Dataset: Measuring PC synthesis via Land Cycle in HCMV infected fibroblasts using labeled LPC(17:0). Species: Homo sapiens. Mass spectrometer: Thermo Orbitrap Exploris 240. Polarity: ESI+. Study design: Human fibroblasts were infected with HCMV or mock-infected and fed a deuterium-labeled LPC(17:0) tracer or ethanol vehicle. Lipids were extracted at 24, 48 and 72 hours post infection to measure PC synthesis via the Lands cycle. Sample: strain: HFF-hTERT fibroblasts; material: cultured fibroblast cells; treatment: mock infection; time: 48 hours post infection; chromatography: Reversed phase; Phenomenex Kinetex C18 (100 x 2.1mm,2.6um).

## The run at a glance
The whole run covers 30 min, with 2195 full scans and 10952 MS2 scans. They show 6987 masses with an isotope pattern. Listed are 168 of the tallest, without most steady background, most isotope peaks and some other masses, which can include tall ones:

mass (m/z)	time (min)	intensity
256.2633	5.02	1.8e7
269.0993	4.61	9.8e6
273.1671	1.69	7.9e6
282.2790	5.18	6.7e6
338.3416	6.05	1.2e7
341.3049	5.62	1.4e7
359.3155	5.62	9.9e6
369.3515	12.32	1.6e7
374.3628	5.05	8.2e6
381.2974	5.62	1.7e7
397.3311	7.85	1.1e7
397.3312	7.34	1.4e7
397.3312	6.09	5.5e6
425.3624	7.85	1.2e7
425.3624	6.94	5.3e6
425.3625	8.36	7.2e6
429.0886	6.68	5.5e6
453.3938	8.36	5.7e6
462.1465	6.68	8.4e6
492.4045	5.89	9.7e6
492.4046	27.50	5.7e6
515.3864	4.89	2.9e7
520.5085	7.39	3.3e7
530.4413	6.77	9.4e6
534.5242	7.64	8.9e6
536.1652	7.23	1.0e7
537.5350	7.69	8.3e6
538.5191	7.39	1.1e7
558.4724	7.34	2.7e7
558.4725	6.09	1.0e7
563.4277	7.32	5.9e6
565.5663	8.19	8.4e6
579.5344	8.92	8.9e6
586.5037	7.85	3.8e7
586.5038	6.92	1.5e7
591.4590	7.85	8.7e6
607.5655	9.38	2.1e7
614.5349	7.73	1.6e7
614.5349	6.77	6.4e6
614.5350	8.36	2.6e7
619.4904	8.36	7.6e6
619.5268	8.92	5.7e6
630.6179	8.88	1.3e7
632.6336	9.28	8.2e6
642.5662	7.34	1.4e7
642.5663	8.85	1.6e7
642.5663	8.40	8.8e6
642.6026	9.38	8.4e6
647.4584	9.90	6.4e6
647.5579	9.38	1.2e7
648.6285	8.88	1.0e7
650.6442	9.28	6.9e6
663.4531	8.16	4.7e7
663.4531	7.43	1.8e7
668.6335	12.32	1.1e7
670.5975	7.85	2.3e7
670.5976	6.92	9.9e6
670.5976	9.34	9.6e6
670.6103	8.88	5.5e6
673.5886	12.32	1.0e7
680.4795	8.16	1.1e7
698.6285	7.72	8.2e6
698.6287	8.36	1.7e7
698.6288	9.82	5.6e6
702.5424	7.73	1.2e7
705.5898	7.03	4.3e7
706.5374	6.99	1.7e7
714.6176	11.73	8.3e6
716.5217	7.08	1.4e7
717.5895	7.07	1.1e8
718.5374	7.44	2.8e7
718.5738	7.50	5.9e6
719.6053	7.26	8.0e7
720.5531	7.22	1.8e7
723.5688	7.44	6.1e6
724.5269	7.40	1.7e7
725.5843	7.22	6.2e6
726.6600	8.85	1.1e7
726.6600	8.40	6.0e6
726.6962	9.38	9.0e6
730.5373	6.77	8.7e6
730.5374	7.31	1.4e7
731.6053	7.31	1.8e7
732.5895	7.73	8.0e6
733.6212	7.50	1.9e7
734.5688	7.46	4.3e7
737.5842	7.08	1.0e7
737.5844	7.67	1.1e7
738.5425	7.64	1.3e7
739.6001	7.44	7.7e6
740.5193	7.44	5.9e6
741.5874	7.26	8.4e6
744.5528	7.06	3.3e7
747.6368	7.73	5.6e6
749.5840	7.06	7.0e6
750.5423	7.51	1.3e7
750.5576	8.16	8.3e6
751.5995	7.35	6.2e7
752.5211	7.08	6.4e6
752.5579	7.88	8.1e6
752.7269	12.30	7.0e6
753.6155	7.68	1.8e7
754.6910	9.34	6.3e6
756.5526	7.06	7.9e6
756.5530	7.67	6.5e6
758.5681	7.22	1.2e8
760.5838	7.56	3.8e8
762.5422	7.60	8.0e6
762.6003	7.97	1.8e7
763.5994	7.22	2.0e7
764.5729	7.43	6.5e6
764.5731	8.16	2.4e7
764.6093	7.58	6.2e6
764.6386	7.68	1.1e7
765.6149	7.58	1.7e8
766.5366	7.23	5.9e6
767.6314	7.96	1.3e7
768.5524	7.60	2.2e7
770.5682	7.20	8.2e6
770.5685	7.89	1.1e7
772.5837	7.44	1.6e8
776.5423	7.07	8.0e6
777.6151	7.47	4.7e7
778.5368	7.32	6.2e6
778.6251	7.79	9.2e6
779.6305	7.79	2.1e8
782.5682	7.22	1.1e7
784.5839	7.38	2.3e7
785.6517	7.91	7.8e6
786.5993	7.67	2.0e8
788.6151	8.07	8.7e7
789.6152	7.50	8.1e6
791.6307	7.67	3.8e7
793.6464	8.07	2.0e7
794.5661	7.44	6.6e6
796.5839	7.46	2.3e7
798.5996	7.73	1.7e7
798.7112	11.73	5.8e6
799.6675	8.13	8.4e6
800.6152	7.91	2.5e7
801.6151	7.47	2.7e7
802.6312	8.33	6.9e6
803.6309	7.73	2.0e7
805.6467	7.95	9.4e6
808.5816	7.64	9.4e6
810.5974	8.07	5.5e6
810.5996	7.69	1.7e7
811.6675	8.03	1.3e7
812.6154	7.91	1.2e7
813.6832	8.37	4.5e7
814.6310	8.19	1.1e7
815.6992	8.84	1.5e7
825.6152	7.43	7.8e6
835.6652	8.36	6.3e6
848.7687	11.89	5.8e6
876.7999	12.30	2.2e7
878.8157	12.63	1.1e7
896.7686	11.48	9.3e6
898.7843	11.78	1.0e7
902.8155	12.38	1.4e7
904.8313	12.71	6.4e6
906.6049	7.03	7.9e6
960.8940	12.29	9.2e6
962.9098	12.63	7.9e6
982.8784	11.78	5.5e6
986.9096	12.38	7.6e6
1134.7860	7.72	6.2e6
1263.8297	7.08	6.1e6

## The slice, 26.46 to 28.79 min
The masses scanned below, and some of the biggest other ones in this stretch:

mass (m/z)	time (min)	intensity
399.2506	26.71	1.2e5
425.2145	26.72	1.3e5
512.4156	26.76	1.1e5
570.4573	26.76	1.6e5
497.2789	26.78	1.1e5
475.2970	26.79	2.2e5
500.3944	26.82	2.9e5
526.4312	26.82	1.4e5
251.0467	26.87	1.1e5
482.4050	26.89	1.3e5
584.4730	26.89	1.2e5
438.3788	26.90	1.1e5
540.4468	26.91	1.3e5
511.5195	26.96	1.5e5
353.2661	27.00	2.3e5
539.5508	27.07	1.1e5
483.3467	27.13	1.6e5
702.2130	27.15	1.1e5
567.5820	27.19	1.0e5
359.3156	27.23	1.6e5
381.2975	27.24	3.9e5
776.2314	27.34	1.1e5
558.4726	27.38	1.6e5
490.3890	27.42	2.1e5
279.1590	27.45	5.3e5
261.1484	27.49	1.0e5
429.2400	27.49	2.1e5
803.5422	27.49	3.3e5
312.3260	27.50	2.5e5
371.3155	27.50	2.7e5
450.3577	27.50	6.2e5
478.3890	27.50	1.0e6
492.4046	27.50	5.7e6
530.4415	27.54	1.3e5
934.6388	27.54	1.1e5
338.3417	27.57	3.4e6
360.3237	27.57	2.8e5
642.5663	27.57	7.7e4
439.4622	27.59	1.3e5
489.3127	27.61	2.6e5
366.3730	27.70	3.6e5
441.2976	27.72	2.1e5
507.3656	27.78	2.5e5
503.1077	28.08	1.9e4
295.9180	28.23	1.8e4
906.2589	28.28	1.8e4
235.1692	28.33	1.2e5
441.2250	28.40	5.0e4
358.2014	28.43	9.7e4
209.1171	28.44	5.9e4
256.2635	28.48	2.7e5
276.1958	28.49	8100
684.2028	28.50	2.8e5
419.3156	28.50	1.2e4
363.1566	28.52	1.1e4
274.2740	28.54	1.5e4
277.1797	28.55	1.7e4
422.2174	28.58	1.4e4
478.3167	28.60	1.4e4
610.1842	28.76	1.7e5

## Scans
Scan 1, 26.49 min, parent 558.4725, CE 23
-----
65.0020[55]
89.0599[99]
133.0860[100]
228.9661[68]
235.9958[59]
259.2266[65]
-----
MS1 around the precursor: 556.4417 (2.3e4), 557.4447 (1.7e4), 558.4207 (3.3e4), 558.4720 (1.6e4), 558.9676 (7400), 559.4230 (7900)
Best ion formula, uncertain: C32H64NO6+. Estimated probability 0.73. The spectrum may be mixed.
Candidates for C32H60O6 [M+NH4]+, with the chance of each: 24-[(alpha-ascarosyl)oxy]-2-methylpentacos-2-enoic acid, CC(=CCCCCCCCCCCCCCCCCCCCCC(C)OC1OC(C)C(O)CC1O)C(=O)O, p=0.11; CCCCCCCCCCCCCCCCCCCC(C=C(C)C(=O)O)C(C)OC1OC(C)C(O)CC1O, p=0.04; other, p=0.85

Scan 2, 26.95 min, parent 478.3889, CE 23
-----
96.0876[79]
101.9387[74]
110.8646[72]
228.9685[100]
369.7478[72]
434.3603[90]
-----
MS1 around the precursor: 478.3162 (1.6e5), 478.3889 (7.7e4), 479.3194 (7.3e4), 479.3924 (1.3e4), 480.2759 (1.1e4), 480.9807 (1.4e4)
Best ion formula, uncertain: C29H52NO4+. This scan alone may not settle the call. Much of the strong signal is not assigned to this ion. The spectrum may be mixed.

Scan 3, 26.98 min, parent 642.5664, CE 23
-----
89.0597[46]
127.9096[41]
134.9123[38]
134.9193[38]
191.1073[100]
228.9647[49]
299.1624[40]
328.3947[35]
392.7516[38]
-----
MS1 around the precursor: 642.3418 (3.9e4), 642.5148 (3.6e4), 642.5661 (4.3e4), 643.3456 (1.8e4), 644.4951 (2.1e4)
Best ion formula, uncertain: C38H76NO6+. Much of the strong signal is not assigned to this ion. The spectrum may be mixed.

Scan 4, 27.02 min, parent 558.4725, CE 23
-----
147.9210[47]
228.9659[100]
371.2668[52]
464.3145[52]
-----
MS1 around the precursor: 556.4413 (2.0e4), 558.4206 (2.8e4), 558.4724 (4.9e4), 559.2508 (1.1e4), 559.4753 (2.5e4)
Best ion formula, uncertain: C32H64NO6+. This scan alone may not settle the call. Much of the strong signal is not assigned to this ion.

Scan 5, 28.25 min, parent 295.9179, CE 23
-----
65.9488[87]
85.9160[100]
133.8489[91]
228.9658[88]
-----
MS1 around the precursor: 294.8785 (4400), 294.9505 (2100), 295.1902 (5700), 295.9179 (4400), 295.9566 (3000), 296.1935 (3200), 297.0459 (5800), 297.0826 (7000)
Likely inorganic or metal-containing ion. Estimated probability 0.65. The spectrum may be mixed.

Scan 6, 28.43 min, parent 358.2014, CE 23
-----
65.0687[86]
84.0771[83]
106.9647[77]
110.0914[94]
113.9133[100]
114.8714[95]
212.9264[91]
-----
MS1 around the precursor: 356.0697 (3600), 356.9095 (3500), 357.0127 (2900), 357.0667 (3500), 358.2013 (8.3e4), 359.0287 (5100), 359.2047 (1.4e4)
Best ion formula, uncertain: C21H28NO4+. This scan alone may not settle the call. Much of the strong signal is not assigned to this ion.

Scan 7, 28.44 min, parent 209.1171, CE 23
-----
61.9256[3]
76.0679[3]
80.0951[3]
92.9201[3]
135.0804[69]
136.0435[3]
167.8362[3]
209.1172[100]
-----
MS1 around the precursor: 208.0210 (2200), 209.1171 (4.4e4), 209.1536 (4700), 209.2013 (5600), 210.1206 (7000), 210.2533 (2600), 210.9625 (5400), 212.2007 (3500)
Best ion formula, uncertain: C12H17O3+. Estimated probability 0.88.
Candidates for C12H16O3 [M+H]+, with the chance of each: ethyl 2-(4-methoxyphenyl)propanoate, CCOC(=O)C(C)c1ccc(OC)cc1, p=0.11; other, p=0.89

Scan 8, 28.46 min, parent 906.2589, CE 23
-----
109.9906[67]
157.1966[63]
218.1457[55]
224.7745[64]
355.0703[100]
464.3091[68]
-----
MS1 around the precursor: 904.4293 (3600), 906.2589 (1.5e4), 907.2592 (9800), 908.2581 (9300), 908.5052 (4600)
Likely siloxane background ion. This scan alone may not settle the call. Estimated probability 0.93.

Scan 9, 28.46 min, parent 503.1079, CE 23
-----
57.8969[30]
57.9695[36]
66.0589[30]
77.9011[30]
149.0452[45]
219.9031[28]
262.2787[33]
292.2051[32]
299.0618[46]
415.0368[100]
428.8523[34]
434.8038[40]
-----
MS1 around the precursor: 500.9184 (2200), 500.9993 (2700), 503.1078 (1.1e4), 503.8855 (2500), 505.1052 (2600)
Likely siloxane background ion. This scan alone may not settle the call. Estimated probability 0.93.

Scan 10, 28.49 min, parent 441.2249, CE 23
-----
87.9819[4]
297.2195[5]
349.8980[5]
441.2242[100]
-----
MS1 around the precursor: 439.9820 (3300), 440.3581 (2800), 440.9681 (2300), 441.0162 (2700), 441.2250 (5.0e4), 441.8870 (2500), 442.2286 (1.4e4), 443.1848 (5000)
Best ion formula, uncertain: C24H34NaO6+.

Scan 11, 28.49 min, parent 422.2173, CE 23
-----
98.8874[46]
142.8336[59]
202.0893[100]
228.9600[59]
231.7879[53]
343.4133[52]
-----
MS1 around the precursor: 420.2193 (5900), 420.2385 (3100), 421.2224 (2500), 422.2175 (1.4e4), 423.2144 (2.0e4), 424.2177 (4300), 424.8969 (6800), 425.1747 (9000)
Best ion formula, uncertain: C22H32NO7+. This scan alone may not settle the call. Much of the strong signal is not assigned to this ion.

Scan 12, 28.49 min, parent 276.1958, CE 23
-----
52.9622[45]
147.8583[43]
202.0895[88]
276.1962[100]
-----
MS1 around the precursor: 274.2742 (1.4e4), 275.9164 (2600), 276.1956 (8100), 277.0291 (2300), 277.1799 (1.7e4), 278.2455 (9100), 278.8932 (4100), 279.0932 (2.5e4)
Best ion formula, uncertain: C17H26NO2+. Much of the strong signal is not assigned to this ion.

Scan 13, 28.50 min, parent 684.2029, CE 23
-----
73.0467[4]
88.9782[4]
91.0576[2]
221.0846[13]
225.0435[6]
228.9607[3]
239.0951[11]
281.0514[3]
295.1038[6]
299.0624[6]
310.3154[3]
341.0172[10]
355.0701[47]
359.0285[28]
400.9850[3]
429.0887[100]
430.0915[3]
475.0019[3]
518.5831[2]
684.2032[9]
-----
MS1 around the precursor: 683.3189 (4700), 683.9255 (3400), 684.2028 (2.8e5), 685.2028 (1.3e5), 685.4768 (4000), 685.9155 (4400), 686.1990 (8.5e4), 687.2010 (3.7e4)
Likely siloxane background ion. Estimated probability 0.95.

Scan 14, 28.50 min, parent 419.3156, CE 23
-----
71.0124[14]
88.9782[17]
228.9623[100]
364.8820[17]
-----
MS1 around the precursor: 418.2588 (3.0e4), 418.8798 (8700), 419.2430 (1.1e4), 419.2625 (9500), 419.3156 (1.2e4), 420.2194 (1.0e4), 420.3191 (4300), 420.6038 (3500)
Best ion formula, uncertain: C26H43O4+. This scan alone may not settle the call. Much of the strong signal is not assigned to this ion. The spectrum may be mixed.

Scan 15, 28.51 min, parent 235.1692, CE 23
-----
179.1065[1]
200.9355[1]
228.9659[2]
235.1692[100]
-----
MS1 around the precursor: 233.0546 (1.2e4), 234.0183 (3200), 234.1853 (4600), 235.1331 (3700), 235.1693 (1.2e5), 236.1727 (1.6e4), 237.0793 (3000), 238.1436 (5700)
Best ion formula, uncertain: C15H23O2+.

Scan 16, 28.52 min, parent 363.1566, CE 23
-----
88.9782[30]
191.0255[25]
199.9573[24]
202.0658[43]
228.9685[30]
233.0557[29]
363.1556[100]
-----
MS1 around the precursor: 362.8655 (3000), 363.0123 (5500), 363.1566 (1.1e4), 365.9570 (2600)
Best ion formula, uncertain: C21H24NaO4+. Another ion of the same compound would help confirm this. Much of the strong signal is not assigned to this ion.

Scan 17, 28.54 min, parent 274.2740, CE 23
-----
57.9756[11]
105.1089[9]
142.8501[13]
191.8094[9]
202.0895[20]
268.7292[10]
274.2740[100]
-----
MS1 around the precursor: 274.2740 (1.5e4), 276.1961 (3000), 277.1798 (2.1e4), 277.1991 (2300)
Best ion formula, uncertain: C16H36NO2+.

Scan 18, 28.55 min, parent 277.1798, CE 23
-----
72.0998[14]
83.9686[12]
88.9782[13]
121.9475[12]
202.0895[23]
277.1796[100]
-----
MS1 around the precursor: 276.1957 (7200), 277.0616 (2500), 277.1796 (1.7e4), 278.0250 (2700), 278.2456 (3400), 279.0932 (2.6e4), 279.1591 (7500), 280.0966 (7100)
Best ion formula, uncertain: C17H25O3+. This scan alone may not settle the call.

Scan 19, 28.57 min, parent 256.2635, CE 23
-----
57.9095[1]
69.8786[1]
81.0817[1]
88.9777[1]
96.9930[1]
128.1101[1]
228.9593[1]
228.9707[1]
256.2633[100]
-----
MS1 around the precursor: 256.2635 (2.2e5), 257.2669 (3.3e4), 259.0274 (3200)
Best ion formula, uncertain: C16H34NO+. This scan alone may not settle the call.

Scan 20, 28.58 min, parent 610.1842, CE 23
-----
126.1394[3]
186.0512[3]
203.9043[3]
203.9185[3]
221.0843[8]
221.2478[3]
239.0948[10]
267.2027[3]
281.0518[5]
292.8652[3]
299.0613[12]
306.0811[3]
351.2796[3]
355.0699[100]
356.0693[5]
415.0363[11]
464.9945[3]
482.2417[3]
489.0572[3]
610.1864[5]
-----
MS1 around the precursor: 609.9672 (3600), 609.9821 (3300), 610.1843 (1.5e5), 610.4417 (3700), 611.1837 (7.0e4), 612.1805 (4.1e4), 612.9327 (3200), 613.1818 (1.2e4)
Likely siloxane background ion. Estimated probability 0.95.

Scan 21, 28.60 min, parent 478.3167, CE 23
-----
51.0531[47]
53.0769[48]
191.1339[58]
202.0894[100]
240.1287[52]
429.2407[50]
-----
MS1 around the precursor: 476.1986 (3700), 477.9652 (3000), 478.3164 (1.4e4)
Best ion formula, uncertain: C27H44NO6+. This scan alone may not settle the call. Much of the strong signal is not assigned to this ion.

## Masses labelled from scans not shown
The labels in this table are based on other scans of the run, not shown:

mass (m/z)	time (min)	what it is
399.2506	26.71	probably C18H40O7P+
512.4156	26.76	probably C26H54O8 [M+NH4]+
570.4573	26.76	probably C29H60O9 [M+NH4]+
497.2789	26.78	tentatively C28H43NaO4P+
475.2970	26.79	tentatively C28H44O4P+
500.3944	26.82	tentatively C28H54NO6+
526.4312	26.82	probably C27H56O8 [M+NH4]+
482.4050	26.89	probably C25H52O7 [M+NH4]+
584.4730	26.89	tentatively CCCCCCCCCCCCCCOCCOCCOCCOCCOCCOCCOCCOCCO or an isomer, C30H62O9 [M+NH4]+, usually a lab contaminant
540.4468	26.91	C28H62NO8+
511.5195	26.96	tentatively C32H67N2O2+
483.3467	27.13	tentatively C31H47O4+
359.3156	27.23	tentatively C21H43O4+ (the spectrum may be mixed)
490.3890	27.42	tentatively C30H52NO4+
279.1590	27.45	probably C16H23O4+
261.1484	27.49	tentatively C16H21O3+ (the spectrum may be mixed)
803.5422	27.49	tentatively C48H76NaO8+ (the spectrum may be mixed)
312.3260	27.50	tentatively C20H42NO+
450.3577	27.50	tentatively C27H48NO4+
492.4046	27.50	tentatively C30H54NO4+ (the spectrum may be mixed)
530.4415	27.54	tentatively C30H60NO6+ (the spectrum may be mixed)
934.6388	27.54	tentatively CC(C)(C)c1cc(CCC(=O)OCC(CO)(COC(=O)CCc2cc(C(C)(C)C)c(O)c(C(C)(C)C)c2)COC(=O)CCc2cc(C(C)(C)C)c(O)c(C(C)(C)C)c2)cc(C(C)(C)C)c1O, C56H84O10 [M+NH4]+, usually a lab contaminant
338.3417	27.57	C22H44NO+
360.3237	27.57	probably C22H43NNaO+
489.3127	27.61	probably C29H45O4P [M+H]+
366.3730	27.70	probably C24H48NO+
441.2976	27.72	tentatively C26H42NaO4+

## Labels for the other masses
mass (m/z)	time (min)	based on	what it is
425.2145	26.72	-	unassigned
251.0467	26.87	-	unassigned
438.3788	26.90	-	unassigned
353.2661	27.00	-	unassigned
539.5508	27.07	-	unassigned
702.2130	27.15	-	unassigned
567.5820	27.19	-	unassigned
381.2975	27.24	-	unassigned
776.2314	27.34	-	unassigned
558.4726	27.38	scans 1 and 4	tentatively C32H64NO6+ (the spectrum may be mixed)
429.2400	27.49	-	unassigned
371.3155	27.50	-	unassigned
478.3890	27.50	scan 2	tentatively C29H52NO4+ (the spectrum may be mixed)
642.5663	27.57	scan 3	tentatively C38H76NO6+ (the spectrum may be mixed)
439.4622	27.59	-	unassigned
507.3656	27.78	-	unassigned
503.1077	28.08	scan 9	probably a siloxane background ion
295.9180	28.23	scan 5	probably an inorganic or metal-containing ion
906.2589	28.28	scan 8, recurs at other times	probably a siloxane background ion (perhaps background, or a peak's tail)
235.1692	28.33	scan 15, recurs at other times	tentatively C15H23O2+ (perhaps background, or a peak's tail)
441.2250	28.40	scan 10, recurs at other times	tentatively C24H34NaO6+ (perhaps background, or a peak's tail)
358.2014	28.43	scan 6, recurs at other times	tentatively C21H28NO4+ (the spectrum may be mixed) (perhaps background, or a peak's tail)
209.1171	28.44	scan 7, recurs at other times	tentatively C12H17O3+ (perhaps background, or a peak's tail)
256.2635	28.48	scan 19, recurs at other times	tentatively C16H34NO+ (perhaps background, or a peak's tail)
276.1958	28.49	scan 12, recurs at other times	tentatively C17H26NO2+ (the spectrum may be mixed) (perhaps background, or a peak's tail)
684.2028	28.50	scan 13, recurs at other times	probably a siloxane background ion (perhaps background, or a peak's tail)
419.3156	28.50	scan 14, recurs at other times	tentatively C26H43O4+ (the spectrum may be mixed) (perhaps background, or a peak's tail)
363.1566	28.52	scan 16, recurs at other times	tentatively C21H24NaO4+ (the spectrum may be mixed) (perhaps background, or a peak's tail)
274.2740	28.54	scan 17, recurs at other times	tentatively C16H36NO2+ (perhaps background, or a peak's tail)
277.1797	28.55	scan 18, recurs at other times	tentatively C17H25O3+ (perhaps background, or a peak's tail)
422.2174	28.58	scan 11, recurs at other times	tentatively C22H32NO7+ (the spectrum may be mixed) (perhaps background, or a peak's tail)
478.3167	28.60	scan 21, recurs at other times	tentatively C27H44NO6+ (the spectrum may be mixed) (perhaps background, or a peak's tail)
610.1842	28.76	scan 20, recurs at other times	probably a siloxane background ion (perhaps background, or a peak's tail)